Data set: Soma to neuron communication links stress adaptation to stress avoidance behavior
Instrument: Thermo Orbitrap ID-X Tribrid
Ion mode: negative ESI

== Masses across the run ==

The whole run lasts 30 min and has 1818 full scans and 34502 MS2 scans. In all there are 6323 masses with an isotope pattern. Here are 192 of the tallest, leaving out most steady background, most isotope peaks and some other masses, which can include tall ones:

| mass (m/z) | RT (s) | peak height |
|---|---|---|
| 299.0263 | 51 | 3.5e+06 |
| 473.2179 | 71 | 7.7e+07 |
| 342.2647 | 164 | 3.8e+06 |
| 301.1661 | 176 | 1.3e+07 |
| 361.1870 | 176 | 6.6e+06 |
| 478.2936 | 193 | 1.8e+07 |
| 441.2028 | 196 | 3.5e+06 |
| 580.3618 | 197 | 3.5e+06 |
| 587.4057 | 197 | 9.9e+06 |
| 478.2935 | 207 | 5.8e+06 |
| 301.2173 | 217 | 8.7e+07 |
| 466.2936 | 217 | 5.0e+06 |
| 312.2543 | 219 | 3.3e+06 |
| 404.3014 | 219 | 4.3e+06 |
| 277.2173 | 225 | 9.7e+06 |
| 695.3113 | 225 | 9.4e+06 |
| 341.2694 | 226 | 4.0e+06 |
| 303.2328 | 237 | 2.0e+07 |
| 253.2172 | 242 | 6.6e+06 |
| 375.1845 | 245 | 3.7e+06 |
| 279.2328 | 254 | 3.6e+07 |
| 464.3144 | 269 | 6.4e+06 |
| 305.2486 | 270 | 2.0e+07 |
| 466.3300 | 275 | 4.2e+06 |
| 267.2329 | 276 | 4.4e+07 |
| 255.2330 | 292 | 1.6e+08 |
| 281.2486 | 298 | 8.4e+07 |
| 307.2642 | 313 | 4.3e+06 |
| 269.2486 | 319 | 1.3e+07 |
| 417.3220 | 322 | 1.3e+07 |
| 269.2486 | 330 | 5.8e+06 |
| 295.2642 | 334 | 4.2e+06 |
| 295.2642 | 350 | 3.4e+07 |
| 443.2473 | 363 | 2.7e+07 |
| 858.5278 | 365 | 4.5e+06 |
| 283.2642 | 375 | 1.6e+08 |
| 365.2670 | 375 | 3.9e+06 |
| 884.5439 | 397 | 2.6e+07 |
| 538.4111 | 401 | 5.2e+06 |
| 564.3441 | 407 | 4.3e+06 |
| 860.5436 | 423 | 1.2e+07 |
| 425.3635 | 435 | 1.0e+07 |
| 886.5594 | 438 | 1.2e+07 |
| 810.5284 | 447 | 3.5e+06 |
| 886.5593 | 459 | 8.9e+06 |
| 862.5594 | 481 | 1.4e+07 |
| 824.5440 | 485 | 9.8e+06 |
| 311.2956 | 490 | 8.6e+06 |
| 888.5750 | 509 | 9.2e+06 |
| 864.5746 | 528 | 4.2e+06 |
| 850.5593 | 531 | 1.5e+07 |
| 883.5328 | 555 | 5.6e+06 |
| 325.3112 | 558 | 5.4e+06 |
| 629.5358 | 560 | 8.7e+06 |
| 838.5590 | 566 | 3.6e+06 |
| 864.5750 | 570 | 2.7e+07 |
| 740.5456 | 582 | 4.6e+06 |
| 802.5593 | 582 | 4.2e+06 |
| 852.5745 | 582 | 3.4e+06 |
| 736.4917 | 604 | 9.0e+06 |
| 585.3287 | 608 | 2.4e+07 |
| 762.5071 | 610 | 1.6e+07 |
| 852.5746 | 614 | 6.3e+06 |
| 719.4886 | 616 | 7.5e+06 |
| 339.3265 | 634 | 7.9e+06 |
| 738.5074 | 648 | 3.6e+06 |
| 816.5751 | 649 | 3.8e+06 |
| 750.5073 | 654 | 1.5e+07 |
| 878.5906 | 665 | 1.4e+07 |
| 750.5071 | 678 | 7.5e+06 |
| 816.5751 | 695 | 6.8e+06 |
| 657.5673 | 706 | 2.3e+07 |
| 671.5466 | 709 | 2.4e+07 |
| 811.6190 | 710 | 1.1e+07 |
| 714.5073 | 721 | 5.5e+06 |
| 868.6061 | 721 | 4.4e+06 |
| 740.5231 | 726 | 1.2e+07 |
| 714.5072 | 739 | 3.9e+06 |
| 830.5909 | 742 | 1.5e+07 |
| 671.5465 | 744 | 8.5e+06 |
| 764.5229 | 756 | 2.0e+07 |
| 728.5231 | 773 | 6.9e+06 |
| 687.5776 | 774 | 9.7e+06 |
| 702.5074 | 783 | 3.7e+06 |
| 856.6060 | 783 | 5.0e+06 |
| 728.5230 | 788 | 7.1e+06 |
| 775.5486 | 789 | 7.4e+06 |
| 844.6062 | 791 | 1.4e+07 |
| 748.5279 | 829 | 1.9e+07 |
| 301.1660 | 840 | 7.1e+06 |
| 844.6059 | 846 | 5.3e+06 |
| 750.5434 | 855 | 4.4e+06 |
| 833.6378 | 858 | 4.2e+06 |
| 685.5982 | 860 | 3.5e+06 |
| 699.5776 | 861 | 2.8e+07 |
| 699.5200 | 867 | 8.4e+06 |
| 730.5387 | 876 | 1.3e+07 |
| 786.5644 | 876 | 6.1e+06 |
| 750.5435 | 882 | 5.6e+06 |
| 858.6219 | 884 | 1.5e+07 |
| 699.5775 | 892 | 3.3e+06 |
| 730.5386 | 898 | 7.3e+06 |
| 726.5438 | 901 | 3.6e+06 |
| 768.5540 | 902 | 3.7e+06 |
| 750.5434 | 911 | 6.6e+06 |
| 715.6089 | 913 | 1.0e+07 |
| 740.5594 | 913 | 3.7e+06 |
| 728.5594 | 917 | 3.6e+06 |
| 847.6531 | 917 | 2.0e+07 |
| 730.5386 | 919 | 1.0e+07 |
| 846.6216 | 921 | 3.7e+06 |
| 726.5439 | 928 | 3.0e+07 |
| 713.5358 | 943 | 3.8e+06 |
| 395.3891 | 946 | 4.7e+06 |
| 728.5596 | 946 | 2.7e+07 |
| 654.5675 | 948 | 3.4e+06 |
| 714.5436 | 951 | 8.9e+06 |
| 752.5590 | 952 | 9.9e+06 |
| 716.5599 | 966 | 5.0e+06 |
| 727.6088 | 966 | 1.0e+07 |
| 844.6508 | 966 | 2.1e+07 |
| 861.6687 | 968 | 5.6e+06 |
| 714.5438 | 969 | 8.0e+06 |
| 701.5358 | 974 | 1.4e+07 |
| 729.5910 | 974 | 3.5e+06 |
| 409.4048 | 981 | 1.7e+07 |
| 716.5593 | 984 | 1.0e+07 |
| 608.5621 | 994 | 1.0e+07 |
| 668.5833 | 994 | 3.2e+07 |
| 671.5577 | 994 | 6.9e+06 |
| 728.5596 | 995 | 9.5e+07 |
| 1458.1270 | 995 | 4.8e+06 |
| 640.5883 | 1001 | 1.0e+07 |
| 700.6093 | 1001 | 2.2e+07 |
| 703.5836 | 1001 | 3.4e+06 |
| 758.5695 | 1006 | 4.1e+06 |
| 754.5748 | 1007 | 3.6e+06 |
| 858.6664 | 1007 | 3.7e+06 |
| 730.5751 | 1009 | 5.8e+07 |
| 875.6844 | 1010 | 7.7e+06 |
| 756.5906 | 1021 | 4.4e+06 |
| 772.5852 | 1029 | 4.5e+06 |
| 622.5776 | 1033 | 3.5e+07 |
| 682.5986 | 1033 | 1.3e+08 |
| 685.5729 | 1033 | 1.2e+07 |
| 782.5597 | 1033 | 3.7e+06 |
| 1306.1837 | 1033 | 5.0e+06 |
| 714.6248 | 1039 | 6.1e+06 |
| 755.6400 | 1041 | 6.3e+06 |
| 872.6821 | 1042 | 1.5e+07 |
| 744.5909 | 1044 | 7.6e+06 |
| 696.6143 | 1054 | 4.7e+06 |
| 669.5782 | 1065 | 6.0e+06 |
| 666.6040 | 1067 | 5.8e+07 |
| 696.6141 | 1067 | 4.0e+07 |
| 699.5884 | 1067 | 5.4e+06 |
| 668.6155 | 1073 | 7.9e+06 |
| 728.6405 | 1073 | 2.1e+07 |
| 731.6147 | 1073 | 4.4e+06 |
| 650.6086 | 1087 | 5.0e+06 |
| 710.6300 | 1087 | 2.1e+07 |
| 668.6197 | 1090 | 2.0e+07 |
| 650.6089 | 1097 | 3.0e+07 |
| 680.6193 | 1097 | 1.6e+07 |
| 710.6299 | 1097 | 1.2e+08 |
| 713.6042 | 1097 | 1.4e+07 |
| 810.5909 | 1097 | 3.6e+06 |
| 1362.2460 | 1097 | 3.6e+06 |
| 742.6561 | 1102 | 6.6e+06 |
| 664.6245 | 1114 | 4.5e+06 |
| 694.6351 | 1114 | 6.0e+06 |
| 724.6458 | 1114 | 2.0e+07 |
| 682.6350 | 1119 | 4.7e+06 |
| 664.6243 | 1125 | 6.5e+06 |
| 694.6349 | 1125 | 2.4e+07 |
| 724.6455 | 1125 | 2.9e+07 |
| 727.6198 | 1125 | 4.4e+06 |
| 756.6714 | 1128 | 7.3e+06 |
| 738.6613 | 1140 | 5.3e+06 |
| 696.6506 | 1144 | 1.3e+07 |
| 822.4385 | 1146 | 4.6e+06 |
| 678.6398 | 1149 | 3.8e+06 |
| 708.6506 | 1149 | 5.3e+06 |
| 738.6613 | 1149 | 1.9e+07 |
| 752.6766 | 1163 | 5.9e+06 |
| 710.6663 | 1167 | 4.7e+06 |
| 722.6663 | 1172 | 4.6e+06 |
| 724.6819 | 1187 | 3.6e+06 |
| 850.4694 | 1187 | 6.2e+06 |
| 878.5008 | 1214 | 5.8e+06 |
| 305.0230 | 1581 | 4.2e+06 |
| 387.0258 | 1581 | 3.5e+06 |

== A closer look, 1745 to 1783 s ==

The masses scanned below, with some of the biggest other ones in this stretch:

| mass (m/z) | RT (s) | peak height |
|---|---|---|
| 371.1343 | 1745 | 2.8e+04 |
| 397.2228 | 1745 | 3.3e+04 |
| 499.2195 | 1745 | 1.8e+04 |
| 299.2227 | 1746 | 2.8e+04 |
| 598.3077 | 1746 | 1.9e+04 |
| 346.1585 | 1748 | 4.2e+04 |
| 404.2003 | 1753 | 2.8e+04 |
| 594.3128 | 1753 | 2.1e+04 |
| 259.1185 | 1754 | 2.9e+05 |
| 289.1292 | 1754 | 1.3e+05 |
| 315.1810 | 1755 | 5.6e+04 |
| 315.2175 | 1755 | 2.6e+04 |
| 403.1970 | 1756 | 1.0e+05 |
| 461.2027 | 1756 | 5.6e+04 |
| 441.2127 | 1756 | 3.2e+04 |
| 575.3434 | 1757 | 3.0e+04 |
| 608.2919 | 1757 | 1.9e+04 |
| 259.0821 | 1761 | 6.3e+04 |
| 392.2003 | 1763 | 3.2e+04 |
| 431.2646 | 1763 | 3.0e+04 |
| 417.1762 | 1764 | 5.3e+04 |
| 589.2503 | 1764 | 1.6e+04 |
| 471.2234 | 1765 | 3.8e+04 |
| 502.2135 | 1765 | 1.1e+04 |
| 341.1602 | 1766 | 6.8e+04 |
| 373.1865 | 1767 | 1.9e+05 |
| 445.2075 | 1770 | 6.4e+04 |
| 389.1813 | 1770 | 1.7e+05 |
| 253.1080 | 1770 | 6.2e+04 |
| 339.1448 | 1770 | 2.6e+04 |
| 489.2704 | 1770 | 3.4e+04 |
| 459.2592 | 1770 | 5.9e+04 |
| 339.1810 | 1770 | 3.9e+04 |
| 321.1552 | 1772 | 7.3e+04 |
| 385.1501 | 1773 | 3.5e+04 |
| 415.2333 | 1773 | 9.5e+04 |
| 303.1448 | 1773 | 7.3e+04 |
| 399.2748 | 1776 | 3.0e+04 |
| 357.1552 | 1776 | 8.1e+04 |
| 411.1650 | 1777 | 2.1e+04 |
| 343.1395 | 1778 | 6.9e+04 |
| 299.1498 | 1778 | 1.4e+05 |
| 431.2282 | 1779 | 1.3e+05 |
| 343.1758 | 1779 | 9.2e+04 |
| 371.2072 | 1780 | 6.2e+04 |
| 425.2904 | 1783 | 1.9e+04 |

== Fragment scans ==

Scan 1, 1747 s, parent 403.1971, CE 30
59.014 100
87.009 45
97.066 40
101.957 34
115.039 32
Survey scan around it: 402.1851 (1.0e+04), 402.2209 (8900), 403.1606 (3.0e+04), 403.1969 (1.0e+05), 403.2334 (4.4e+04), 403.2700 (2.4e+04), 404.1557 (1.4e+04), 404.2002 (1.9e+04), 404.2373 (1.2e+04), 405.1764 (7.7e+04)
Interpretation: Fragment formulas: 87.009 C3H3O3-, 59.014 C2H3O2-. The ion is C19H31O9-. Confidence 0.93.

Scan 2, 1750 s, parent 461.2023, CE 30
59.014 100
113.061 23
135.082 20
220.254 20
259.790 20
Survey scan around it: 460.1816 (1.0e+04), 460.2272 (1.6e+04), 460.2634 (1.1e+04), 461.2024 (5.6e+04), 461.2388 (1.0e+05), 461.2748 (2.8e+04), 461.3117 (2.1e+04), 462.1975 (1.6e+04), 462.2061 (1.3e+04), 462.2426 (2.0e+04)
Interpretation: Assigned ions: 135.082 C9H11O-, 113.061 C6H9O2-, 59.014 C2H3O2-. The ion is C21H33O11-. Confidence 0.92.

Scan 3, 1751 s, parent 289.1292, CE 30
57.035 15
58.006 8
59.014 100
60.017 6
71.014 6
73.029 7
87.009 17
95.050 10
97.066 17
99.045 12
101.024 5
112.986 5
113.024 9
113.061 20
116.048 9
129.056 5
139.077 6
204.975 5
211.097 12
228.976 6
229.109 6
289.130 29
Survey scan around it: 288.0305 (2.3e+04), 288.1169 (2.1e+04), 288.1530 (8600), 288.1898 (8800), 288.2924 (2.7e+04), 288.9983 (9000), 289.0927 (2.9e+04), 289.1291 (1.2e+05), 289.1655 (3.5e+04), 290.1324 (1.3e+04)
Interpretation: Fragments: 113.061 C6H9O2-, 99.045 C5H7O2-, 97.066 C6H9O-, 87.009 C3H3O3-, 59.014 C2H3O2-, 57.035 C3H5O-. The ion is C13H21O7-. Confidence 1.00.

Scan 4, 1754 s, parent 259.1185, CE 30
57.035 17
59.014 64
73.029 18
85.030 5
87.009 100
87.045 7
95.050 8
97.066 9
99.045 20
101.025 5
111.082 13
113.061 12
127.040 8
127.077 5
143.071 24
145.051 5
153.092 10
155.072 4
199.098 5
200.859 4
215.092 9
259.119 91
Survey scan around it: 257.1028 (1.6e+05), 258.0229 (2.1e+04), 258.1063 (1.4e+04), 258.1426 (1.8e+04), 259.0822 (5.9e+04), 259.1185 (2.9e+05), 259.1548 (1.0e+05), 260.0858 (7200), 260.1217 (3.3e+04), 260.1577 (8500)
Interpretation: Peaks explained: 143.071 C7H11O3-, 99.045 C5H7O2-, 87.009 C3H3O3-, 59.014 C2H3O2-. The ion is C12H19O6-. Confidence 1.00.

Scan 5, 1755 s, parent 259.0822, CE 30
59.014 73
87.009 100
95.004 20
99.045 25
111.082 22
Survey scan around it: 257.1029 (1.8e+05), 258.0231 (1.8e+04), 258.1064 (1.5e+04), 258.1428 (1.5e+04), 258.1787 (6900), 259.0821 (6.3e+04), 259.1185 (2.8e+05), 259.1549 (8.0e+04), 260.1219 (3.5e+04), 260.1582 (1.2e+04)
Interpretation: Fragment formulas: 111.082 C7H11O-, 99.045 C5H7O2-, 87.009 C3H3O3-, 59.014 C2H3O2-. The ion is C11H15O7-. Confidence 0.99.

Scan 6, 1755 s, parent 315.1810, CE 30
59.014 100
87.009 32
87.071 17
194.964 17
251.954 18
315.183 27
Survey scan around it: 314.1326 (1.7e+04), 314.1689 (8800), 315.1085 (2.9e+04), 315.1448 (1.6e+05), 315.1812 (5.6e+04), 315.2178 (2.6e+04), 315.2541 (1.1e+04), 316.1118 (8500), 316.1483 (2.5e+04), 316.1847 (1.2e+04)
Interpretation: Fragment formulas: 87.009 C3H3O3-, 59.014 C2H3O2-. The ion is C16H27O6-. Confidence 0.97.

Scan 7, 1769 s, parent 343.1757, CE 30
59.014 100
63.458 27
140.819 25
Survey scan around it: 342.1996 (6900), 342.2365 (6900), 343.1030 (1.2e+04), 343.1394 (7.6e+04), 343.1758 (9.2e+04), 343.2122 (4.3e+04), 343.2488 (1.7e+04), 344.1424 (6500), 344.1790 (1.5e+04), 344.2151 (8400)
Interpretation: The ion is C17H27O7-. This scan alone may not settle the call. Confidence 0.94. The spectrum may be mixed.

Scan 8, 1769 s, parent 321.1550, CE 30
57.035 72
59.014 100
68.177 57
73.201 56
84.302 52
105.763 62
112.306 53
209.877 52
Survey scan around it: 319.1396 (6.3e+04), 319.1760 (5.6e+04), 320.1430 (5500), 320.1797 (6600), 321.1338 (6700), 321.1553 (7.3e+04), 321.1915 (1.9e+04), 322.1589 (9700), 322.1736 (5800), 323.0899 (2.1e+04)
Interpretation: Peaks explained: 59.014 C2H3O2-, 57.035 C3H5O-. The ion is C14H25O8-. Much of the strong signal is not assigned to this ion.

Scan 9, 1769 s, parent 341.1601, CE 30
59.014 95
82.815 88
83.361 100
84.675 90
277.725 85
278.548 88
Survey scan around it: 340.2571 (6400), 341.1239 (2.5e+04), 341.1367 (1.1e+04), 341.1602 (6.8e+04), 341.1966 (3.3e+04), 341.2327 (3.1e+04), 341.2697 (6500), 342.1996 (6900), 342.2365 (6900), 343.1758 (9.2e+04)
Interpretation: Tentative composition C17H25O7-. This scan alone may not settle the call. Much of the strong signal is not assigned to this ion. The spectrum may be mixed.

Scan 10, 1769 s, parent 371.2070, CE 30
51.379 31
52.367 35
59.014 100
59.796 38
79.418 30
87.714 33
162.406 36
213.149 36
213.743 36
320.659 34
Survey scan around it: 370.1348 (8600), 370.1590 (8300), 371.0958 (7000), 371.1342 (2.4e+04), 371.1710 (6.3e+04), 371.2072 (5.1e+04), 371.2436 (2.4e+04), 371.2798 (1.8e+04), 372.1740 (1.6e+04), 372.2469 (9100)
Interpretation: Fragments: 213.149 C12H21O3-, 59.014 C2H3O2-. The ion is C19H31O7-. Much of the strong signal is not assigned to this ion. The spectrum may be mixed.

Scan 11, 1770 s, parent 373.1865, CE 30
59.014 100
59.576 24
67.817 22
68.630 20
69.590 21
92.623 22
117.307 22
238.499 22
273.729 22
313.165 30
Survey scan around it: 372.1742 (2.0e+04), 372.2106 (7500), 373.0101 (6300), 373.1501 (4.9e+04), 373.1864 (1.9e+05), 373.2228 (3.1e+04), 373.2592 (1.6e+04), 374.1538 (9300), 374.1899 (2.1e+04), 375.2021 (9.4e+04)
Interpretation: Assigned product ions: 313.165 C16H25O6-, 59.014 C2H3O2-. The ion is C18H29O8-. Much of the strong signal is not assigned to this ion.

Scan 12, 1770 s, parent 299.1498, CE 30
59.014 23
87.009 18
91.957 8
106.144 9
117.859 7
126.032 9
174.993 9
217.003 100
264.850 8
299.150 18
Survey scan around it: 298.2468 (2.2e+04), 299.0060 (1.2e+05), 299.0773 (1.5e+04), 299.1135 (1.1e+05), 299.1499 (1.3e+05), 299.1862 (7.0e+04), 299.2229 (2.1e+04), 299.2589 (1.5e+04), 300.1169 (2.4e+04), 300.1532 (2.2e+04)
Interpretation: The ion is C15H23O6-. This ion alone may not settle the call. Much of the strong signal is not assigned to this ion. The spectrum may be mixed.

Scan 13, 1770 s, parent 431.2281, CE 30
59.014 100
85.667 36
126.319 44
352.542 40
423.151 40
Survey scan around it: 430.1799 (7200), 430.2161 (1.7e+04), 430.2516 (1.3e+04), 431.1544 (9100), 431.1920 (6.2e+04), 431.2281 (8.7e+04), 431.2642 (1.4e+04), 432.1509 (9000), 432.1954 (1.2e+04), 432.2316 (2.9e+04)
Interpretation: Tentative composition C21H35O9-. This scan alone may not settle the call. Much of the strong signal is not assigned to this ion. The spectrum may be mixed.

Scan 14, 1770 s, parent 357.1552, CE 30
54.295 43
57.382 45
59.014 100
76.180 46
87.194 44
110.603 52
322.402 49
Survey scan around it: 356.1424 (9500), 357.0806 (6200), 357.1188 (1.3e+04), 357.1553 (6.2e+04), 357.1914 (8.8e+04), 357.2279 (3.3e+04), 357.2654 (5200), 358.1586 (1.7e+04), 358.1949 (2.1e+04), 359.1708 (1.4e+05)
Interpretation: The ion is C17H25O8-. This scan alone may not settle the call. Much of the strong signal is not assigned to this ion. The spectrum may be mixed.

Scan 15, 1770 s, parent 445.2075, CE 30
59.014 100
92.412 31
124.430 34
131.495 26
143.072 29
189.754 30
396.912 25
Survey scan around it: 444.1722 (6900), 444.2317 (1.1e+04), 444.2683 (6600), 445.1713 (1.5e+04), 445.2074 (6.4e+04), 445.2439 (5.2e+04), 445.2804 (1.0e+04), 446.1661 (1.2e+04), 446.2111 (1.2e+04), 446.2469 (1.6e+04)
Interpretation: Peaks explained: 143.072 C7H11O3-, 59.014 C2H3O2-. Tentative composition C21H33O10-. Much of the strong signal is not assigned to this ion. The spectrum may be mixed.

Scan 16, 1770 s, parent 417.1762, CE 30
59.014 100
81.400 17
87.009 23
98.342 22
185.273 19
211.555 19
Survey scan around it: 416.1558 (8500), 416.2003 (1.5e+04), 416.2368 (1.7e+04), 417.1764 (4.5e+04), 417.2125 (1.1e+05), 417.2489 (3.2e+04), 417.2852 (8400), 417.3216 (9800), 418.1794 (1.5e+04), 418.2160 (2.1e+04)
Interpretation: Peaks explained: 87.009 C3H3O3-, 59.014 C2H3O2-. The ion is C19H29O10-. Confidence 0.99. The spectrum may be mixed.

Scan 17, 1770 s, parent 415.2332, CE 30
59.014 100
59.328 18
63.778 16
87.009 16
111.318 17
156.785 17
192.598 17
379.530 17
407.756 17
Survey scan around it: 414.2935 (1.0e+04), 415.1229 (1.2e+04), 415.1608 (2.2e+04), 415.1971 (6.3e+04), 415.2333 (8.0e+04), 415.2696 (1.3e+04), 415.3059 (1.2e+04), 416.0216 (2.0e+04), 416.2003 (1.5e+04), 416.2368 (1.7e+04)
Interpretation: Assigned product ions: 87.009 C3H3O3-, 59.014 C2H3O2-. The ion is C21H35O8-. Much of the strong signal is not assigned to this ion. The spectrum may be mixed.

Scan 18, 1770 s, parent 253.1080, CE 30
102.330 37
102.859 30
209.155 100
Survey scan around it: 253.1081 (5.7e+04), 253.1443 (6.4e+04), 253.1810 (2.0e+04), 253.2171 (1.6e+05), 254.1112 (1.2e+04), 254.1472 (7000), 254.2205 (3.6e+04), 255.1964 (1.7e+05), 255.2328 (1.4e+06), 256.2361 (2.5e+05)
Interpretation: Tentative composition C13H17O5-. This ion alone may not settle the call. The spectrum may be mixed.

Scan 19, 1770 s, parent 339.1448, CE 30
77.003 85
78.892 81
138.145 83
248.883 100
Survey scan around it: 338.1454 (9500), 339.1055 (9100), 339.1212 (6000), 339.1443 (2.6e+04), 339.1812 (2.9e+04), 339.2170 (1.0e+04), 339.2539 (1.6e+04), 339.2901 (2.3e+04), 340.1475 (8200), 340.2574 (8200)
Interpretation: Tentative composition C17H23O7-. This scan alone may not settle the call. Much of the strong signal is not assigned to this ion. The spectrum may be mixed.

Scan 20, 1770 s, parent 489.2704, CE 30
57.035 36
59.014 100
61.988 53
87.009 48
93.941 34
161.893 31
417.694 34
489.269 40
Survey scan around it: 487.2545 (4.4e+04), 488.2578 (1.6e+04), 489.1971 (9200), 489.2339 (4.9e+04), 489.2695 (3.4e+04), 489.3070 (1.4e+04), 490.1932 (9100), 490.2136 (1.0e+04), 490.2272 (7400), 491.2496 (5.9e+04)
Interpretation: Tentative composition C24H41O10-. This scan alone may not settle the call. Confidence 0.75. The spectrum may be mixed.

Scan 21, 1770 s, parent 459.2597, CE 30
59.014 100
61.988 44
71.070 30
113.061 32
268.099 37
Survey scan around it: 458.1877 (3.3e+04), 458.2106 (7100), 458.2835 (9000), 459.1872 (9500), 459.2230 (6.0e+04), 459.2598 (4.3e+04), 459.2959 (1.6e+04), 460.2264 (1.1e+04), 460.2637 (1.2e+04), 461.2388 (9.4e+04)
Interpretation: Tentative composition C23H39O9-. This scan alone may not settle the call. Confidence 0.83. The spectrum may be mixed.

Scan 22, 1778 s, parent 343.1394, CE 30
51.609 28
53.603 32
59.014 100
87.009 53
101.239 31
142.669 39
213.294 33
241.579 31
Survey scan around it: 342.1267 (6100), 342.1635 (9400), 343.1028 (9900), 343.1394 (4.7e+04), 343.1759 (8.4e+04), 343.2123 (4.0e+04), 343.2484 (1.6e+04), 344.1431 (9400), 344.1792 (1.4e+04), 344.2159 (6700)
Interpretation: The ion is C16H23O8-. Much of the strong signal is not assigned to this ion. The spectrum may be mixed.

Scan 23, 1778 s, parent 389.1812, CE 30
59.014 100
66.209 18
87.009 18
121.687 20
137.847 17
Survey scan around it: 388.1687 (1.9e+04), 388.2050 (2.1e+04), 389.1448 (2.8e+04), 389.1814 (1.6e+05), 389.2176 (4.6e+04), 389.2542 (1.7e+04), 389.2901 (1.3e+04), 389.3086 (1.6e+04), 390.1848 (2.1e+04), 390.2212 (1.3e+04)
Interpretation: Fragment formulas: 87.009 C3H3O3-, 59.014 C2H3O2-. The ion is C18H29O9-. Confidence 0.90.

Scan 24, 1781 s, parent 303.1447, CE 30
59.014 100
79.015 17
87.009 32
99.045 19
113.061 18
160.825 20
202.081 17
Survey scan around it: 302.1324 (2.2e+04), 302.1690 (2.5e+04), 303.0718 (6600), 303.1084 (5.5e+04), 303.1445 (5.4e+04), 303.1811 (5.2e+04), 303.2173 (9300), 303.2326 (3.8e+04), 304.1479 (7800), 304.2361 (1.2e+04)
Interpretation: Assigned ions: 99.045 C5H7O2-, 87.009 C3H3O3-, 59.014 C2H3O2-. The ion is C14H23O7-. Confidence 0.98.

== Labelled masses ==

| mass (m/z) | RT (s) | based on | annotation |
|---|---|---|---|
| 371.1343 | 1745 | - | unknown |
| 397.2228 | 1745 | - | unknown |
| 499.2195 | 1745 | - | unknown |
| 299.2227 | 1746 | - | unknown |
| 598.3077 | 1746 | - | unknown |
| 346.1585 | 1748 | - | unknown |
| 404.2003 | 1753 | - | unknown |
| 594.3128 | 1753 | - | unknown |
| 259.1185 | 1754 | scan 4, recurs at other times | C12H19O6- (perhaps background, or a peak's tail) |
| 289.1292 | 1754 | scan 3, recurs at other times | C13H21O7- (perhaps background, or a peak's tail) |
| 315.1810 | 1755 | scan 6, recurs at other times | C16H27O6- (perhaps background, or a peak's tail) |
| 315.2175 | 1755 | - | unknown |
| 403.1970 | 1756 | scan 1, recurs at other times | C19H31O9- (perhaps background, or a peak's tail) |
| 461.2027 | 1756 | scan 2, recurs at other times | C21H33O11- (perhaps background, or a peak's tail) |
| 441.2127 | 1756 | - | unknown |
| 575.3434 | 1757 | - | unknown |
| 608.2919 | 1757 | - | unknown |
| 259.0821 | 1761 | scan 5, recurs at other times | C11H15O7- (perhaps background, or a peak's tail) |
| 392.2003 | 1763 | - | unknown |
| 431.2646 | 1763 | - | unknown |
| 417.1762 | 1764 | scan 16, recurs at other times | C19H29O10- (the spectrum may be mixed) (perhaps background, or a peak's tail) |
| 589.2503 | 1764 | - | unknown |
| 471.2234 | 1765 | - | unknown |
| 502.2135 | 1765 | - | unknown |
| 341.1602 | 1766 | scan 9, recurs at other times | tentatively C17H25O7- (the spectrum may be mixed) (perhaps background, or a peak's tail) |
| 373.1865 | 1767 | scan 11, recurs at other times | probably C18H29O8- (the spectrum may be mixed) (perhaps background, or a peak's tail) |
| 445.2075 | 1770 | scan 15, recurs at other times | tentatively C21H33O10- (the spectrum may be mixed) (perhaps background, or a peak's tail) |
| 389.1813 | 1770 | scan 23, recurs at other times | C18H29O9- (perhaps background, or a peak's tail) |
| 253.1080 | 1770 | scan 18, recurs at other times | tentatively C13H17O5- (the spectrum may be mixed) (perhaps background, or a peak's tail) |
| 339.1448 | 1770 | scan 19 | tentatively C17H23O7- (the spectrum may be mixed) |
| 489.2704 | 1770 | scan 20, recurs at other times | tentatively C24H41O10- (the spectrum may be mixed) (perhaps background, or a peak's tail) |
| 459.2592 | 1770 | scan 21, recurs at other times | tentatively C23H39O9- (the spectrum may be mixed) (perhaps background, or a peak's tail) |
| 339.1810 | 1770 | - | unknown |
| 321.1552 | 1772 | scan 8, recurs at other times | probably C14H25O8- (the spectrum may be mixed) (perhaps background, or a peak's tail) |
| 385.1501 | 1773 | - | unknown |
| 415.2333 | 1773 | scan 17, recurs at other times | probably C21H35O8- (the spectrum may be mixed) (perhaps background, or a peak's tail) |
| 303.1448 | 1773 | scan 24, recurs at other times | C14H23O7- (perhaps background, or a peak's tail) |
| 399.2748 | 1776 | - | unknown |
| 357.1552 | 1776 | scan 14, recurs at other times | probably C17H25O8- (the spectrum may be mixed) (perhaps background, or a peak's tail) |
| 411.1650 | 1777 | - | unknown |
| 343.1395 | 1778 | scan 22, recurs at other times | probably C16H23O8- (the spectrum may be mixed) (perhaps background, or a peak's tail) |
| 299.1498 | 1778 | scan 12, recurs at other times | probably C15H23O6- (the spectrum may be mixed) (perhaps background, or a peak's tail) |
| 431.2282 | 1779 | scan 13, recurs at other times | tentatively C21H35O9- (the spectrum may be mixed) (perhaps background, or a peak's tail) |
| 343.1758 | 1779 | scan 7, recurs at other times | probably C17H27O7- (the spectrum may be mixed) (perhaps background, or a peak's tail) |
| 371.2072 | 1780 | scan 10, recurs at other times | probably C19H31O7- (the spectrum may be mixed) (perhaps background, or a peak's tail) |
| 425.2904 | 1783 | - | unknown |